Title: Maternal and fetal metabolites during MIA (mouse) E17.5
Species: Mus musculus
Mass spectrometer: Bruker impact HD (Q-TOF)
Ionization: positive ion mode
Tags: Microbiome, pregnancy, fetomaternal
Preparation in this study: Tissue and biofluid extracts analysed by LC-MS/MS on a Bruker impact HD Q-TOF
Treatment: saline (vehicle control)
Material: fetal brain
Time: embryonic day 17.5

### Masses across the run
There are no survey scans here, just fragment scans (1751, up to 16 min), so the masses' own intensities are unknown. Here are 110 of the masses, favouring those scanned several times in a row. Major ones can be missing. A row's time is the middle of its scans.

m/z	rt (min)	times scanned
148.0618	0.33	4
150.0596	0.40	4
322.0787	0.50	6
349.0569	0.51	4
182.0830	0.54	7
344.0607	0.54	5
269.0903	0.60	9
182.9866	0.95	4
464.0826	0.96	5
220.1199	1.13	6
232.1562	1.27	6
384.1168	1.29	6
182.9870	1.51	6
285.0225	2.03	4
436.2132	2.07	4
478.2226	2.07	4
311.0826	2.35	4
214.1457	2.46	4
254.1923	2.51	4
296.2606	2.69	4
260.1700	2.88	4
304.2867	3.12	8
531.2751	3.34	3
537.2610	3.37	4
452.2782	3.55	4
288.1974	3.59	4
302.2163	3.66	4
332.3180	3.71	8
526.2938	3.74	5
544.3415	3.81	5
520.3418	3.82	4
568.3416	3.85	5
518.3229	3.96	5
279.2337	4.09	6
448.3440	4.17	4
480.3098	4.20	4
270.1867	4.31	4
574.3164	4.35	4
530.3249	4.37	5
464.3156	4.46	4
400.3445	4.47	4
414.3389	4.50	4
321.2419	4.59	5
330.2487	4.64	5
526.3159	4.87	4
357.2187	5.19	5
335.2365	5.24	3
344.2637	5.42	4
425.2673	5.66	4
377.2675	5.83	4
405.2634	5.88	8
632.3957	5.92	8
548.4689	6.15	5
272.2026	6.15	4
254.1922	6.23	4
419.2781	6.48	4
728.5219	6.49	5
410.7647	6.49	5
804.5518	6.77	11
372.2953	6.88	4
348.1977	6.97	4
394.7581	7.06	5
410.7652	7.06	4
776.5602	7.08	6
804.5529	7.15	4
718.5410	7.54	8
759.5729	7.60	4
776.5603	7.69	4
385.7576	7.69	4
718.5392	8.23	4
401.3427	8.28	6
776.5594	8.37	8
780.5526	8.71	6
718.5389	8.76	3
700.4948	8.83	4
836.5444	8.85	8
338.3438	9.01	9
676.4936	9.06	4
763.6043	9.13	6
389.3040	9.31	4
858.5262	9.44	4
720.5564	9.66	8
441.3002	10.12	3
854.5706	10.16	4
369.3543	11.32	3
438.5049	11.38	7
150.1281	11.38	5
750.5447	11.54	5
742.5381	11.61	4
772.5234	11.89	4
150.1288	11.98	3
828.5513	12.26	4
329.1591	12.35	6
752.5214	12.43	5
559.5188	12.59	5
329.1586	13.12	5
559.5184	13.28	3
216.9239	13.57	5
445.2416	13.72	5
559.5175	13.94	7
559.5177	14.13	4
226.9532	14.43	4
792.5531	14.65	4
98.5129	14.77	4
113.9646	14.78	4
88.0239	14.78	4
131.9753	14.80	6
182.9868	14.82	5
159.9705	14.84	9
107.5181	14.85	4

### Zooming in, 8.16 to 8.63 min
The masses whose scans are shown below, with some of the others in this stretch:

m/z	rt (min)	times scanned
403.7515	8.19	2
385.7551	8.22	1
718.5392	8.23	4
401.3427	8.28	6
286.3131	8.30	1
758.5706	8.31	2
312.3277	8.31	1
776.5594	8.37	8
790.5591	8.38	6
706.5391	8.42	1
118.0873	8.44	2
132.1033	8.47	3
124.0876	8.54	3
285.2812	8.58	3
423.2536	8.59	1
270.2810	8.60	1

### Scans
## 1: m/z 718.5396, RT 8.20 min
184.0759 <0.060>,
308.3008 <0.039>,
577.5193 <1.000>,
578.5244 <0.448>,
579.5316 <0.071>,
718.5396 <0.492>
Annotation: Mass differences fit C2H8NO4P to 577.5193. Ion formula C39H77NO8P+; adduct and structure open. This scan alone may not settle the call.

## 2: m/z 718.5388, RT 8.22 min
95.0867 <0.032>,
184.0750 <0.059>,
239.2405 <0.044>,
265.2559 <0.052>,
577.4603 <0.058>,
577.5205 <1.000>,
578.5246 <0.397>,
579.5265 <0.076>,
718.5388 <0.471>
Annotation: Assigned product ions: 577.5205 C37H69O4+, 184.0750 C5H15NO4P+. Ion formula C39H77NO8P+; adduct and structure open. Estimated probability 1.00. Likely class: Glycerophospholipids.

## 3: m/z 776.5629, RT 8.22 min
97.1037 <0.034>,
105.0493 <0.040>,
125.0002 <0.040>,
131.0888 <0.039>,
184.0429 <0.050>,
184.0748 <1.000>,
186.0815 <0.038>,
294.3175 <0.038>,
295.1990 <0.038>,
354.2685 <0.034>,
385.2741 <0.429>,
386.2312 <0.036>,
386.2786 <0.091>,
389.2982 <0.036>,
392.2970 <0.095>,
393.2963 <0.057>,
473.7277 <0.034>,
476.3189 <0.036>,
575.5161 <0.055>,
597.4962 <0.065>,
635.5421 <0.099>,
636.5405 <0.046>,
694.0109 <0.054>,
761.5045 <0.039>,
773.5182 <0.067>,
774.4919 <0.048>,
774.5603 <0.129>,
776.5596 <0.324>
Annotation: Assigned ions: 385.2741 C18H42O6P+, 184.0748 C5H15NO4P+. Ion formula C45H79NO7P+; adduct and structure open. Estimated probability 0.98. Likely class: Glycerophospholipids.

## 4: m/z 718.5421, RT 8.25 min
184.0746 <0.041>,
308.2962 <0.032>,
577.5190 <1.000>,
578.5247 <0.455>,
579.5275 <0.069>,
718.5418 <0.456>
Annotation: Level 3: PE 34:1 | C39H76NO8P | [M+H]+. Sum composition; the individual chains are not resolved.

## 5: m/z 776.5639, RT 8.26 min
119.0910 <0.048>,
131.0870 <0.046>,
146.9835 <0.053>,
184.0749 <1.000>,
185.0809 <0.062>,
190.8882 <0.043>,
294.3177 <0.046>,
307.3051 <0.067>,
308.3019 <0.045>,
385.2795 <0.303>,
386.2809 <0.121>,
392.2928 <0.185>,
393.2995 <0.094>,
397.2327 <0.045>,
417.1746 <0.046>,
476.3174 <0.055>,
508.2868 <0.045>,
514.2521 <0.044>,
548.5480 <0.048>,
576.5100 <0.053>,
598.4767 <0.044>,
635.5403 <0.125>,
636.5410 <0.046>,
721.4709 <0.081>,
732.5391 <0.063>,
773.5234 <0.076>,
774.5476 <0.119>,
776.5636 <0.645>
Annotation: Assigned product ions: 732.5391 C43H75NO6P+, 184.0749 C5H15NO4P+. Ion formula C45H79NO7P+; adduct and structure open. Estimated probability 1.00. Likely class: Glycerophospholipids.

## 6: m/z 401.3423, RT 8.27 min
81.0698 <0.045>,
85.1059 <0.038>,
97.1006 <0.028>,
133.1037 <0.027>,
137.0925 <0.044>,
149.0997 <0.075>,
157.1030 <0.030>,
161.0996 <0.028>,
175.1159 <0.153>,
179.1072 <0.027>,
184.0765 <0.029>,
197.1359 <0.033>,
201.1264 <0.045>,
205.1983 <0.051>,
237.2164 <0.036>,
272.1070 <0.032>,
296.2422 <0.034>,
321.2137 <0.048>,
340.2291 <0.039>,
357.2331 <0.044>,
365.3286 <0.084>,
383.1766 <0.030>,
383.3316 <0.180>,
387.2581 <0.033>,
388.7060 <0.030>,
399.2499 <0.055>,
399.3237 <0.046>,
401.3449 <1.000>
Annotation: Mass differences fit H2O to 383.3316. Assigned ions: 383.3316 C27H43O+, 157.1030 C12H13+, 81.0698 C6H9+. Tentative composition C27H45O2+.

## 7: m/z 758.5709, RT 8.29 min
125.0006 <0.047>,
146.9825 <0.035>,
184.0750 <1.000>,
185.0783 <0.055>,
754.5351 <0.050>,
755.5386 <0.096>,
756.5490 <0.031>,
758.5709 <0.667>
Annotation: A weak lead: PC 34:2, C42H80NO8P, [M+H]+. This scan alone may not settle the call. Estimated probability 0.69.

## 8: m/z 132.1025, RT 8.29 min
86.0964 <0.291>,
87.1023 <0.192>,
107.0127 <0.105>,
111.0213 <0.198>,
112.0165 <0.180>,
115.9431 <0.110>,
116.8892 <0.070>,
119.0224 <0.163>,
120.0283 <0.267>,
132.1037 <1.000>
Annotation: Mass differences fit CH2O2 to 86.0964. C6H14NO2+; most likely C6H13NO2 as [M+H]+. No structure assigned.

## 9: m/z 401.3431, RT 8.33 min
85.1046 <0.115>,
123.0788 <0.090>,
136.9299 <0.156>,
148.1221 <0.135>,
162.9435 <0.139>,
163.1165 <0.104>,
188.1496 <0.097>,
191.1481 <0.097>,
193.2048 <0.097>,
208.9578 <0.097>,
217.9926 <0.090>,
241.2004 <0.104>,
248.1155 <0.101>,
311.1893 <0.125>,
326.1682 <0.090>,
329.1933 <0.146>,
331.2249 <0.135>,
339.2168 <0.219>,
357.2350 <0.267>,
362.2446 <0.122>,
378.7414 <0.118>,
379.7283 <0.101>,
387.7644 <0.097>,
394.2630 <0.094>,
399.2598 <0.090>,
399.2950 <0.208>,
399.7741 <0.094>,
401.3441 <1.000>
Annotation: Tentative composition C27H45O2+. Some main peaks are unassigned, so the spectrum may be mixed.

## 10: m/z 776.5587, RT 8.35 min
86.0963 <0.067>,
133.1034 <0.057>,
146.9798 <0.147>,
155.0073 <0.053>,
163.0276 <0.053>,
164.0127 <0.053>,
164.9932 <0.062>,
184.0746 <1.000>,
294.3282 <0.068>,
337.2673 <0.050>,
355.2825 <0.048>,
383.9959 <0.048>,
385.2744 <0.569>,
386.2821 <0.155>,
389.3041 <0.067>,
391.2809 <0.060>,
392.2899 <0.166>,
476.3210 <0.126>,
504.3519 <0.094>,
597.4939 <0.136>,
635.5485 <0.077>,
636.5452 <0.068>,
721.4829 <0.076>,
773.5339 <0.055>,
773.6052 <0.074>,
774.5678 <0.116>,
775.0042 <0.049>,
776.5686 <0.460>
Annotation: Assigned product ions: 597.4939 C39H65O4+, 184.0746 C5H15NO4P+, 164.0127 C4H7NO4P+, 86.0963 C5H12N+. Tentative composition C45H79NO7P+.

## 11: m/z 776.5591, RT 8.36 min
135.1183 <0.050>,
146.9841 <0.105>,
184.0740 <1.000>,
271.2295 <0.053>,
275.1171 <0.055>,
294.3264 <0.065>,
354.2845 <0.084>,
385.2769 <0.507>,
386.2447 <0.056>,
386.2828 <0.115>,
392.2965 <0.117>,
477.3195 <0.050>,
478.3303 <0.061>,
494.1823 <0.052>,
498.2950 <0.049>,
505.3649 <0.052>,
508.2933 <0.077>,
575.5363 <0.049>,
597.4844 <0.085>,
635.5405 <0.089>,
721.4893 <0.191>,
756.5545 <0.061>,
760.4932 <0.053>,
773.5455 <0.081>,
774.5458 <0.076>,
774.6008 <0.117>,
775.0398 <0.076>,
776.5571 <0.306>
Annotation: Assigned ions: 478.3303 C24H49NO6P+, 385.2769 C25H37O3+, 184.0740 C5H15NO4P+. Tentative composition C45H79NO7P+. Estimated probability 0.74. Likely class: Glycerophospholipids.

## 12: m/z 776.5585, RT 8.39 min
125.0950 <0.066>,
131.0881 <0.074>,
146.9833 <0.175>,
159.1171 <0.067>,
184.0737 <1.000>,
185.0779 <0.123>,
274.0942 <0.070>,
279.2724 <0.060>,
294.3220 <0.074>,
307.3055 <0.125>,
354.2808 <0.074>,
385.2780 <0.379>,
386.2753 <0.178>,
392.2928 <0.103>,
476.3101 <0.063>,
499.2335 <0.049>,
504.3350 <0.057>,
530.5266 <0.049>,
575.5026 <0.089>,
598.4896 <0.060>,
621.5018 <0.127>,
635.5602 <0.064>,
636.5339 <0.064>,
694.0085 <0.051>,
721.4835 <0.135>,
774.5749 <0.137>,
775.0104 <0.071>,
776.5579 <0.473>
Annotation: A weak lead: PE O-40:7, C45H78NO7P, [M+H]+. Estimated probability 0.58.

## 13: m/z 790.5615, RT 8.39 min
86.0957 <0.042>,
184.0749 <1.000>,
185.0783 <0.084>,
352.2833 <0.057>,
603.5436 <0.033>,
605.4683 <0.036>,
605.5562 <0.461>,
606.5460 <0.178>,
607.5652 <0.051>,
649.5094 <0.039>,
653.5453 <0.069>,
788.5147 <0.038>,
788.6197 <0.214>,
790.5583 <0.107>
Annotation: [M+H]+ of PS 36:1, C42H80NO10P (rule-based lipid annotation).

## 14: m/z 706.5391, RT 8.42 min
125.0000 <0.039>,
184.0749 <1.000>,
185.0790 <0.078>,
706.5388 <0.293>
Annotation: C38H77NO8P+; most likely C38H76NO8P as [M+H]+. No structure assigned. Estimated probability 1.00.

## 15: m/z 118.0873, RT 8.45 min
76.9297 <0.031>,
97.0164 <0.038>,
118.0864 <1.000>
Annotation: Tentative composition C5H12NO2+.

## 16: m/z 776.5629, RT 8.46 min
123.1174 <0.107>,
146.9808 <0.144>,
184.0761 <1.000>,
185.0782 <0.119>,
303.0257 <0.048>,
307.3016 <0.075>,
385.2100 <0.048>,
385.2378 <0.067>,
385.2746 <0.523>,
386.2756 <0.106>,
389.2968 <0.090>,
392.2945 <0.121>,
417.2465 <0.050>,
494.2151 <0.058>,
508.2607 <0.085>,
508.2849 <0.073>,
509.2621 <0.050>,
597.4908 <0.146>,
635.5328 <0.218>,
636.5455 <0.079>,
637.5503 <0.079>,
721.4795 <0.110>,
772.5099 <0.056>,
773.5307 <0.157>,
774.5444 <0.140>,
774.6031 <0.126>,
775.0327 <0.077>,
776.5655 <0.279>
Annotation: Fragments: 392.2945 C20H43NO4P+, 184.0761 C12H10NO+, 123.1174 C9H15+. Tentative composition C45H79NO7P+.

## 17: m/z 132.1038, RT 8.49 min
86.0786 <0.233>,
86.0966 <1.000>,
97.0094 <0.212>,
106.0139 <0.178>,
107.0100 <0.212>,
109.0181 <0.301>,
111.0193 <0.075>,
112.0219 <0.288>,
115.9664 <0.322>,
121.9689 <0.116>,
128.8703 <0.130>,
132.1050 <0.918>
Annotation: Low-mass fragments fit 86.0966 C5H12N+. No formula scored well. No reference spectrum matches.

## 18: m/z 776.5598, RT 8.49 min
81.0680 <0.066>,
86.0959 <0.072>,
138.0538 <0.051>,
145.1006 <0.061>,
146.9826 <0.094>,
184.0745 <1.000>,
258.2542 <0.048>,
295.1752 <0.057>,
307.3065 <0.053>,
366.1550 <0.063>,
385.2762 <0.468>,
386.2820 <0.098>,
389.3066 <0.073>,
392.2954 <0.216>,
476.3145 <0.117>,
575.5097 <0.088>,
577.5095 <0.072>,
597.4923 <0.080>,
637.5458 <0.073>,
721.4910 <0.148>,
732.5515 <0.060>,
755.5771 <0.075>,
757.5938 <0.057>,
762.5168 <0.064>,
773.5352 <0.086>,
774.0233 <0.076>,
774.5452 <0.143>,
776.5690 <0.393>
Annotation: Assigned ions: 575.5097 C37H67O4+, 476.3145 C24H47NO6P+, 184.0745 C5H15NO4P+. Tentative composition C45H79NO7P+. Estimated probability 0.74. Likely class: Glycerophospholipids.

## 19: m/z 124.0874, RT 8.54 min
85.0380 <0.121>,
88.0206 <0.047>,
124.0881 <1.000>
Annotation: Tentative composition C6H10N3+. This scan alone may not settle the call.

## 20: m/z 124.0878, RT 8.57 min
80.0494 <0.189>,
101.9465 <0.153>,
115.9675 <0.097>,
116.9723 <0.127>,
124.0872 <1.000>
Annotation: Tentative composition C6H10N3+. This scan alone may not settle the call.

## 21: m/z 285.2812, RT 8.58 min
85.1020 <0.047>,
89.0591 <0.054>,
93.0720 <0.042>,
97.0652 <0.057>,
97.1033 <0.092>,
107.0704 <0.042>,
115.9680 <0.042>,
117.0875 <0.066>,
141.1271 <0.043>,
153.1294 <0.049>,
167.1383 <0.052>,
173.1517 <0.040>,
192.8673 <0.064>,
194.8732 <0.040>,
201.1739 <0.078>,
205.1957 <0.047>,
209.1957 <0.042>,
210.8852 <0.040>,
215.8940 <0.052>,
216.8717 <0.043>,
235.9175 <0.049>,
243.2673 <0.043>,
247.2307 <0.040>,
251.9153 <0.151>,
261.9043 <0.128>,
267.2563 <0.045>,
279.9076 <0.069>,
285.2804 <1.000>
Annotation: Tentative composition C18H37O2+. This scan alone may not settle the call.

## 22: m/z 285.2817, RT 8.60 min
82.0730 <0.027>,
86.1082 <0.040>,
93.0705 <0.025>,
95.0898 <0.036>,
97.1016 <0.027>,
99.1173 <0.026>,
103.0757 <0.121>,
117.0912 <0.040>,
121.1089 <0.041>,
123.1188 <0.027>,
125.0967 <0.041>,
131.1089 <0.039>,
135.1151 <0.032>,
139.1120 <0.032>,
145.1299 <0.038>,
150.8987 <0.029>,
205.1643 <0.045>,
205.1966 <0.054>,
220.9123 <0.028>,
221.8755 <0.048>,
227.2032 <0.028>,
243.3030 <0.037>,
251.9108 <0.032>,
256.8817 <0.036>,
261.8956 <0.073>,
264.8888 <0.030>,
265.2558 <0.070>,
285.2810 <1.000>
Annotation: Tentative composition C18H37O2+. This scan alone may not settle the call.

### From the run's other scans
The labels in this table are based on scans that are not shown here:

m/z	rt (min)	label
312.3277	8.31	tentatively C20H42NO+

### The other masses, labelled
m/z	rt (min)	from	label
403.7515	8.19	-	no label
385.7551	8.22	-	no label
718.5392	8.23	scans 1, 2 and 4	PE 34:1, C39H76NO8P [M+H]+
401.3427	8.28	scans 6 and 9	tentatively C27H45O2+
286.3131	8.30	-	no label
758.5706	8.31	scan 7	tentatively PC 34:2, C42H80NO8P [M+H]+
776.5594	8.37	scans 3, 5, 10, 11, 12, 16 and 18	tentatively PE O-40:7, C45H78NO7P [M+H]+
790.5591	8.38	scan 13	PS 36:1, C42H80NO10P [M+H]+
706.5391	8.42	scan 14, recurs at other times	probably C38H76NO8P [M+H]+ (perhaps background, or a peak's tail)
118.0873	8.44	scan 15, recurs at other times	tentatively C5H12NO2+ (perhaps background, or a peak's tail)
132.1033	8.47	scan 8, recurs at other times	probably C6H13NO2 [M+H]+ (perhaps background, or a peak's tail)
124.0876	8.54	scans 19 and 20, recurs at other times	tentatively C6H10N3+ (perhaps background, or a peak's tail)
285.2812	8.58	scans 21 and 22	tentatively C18H37O2+
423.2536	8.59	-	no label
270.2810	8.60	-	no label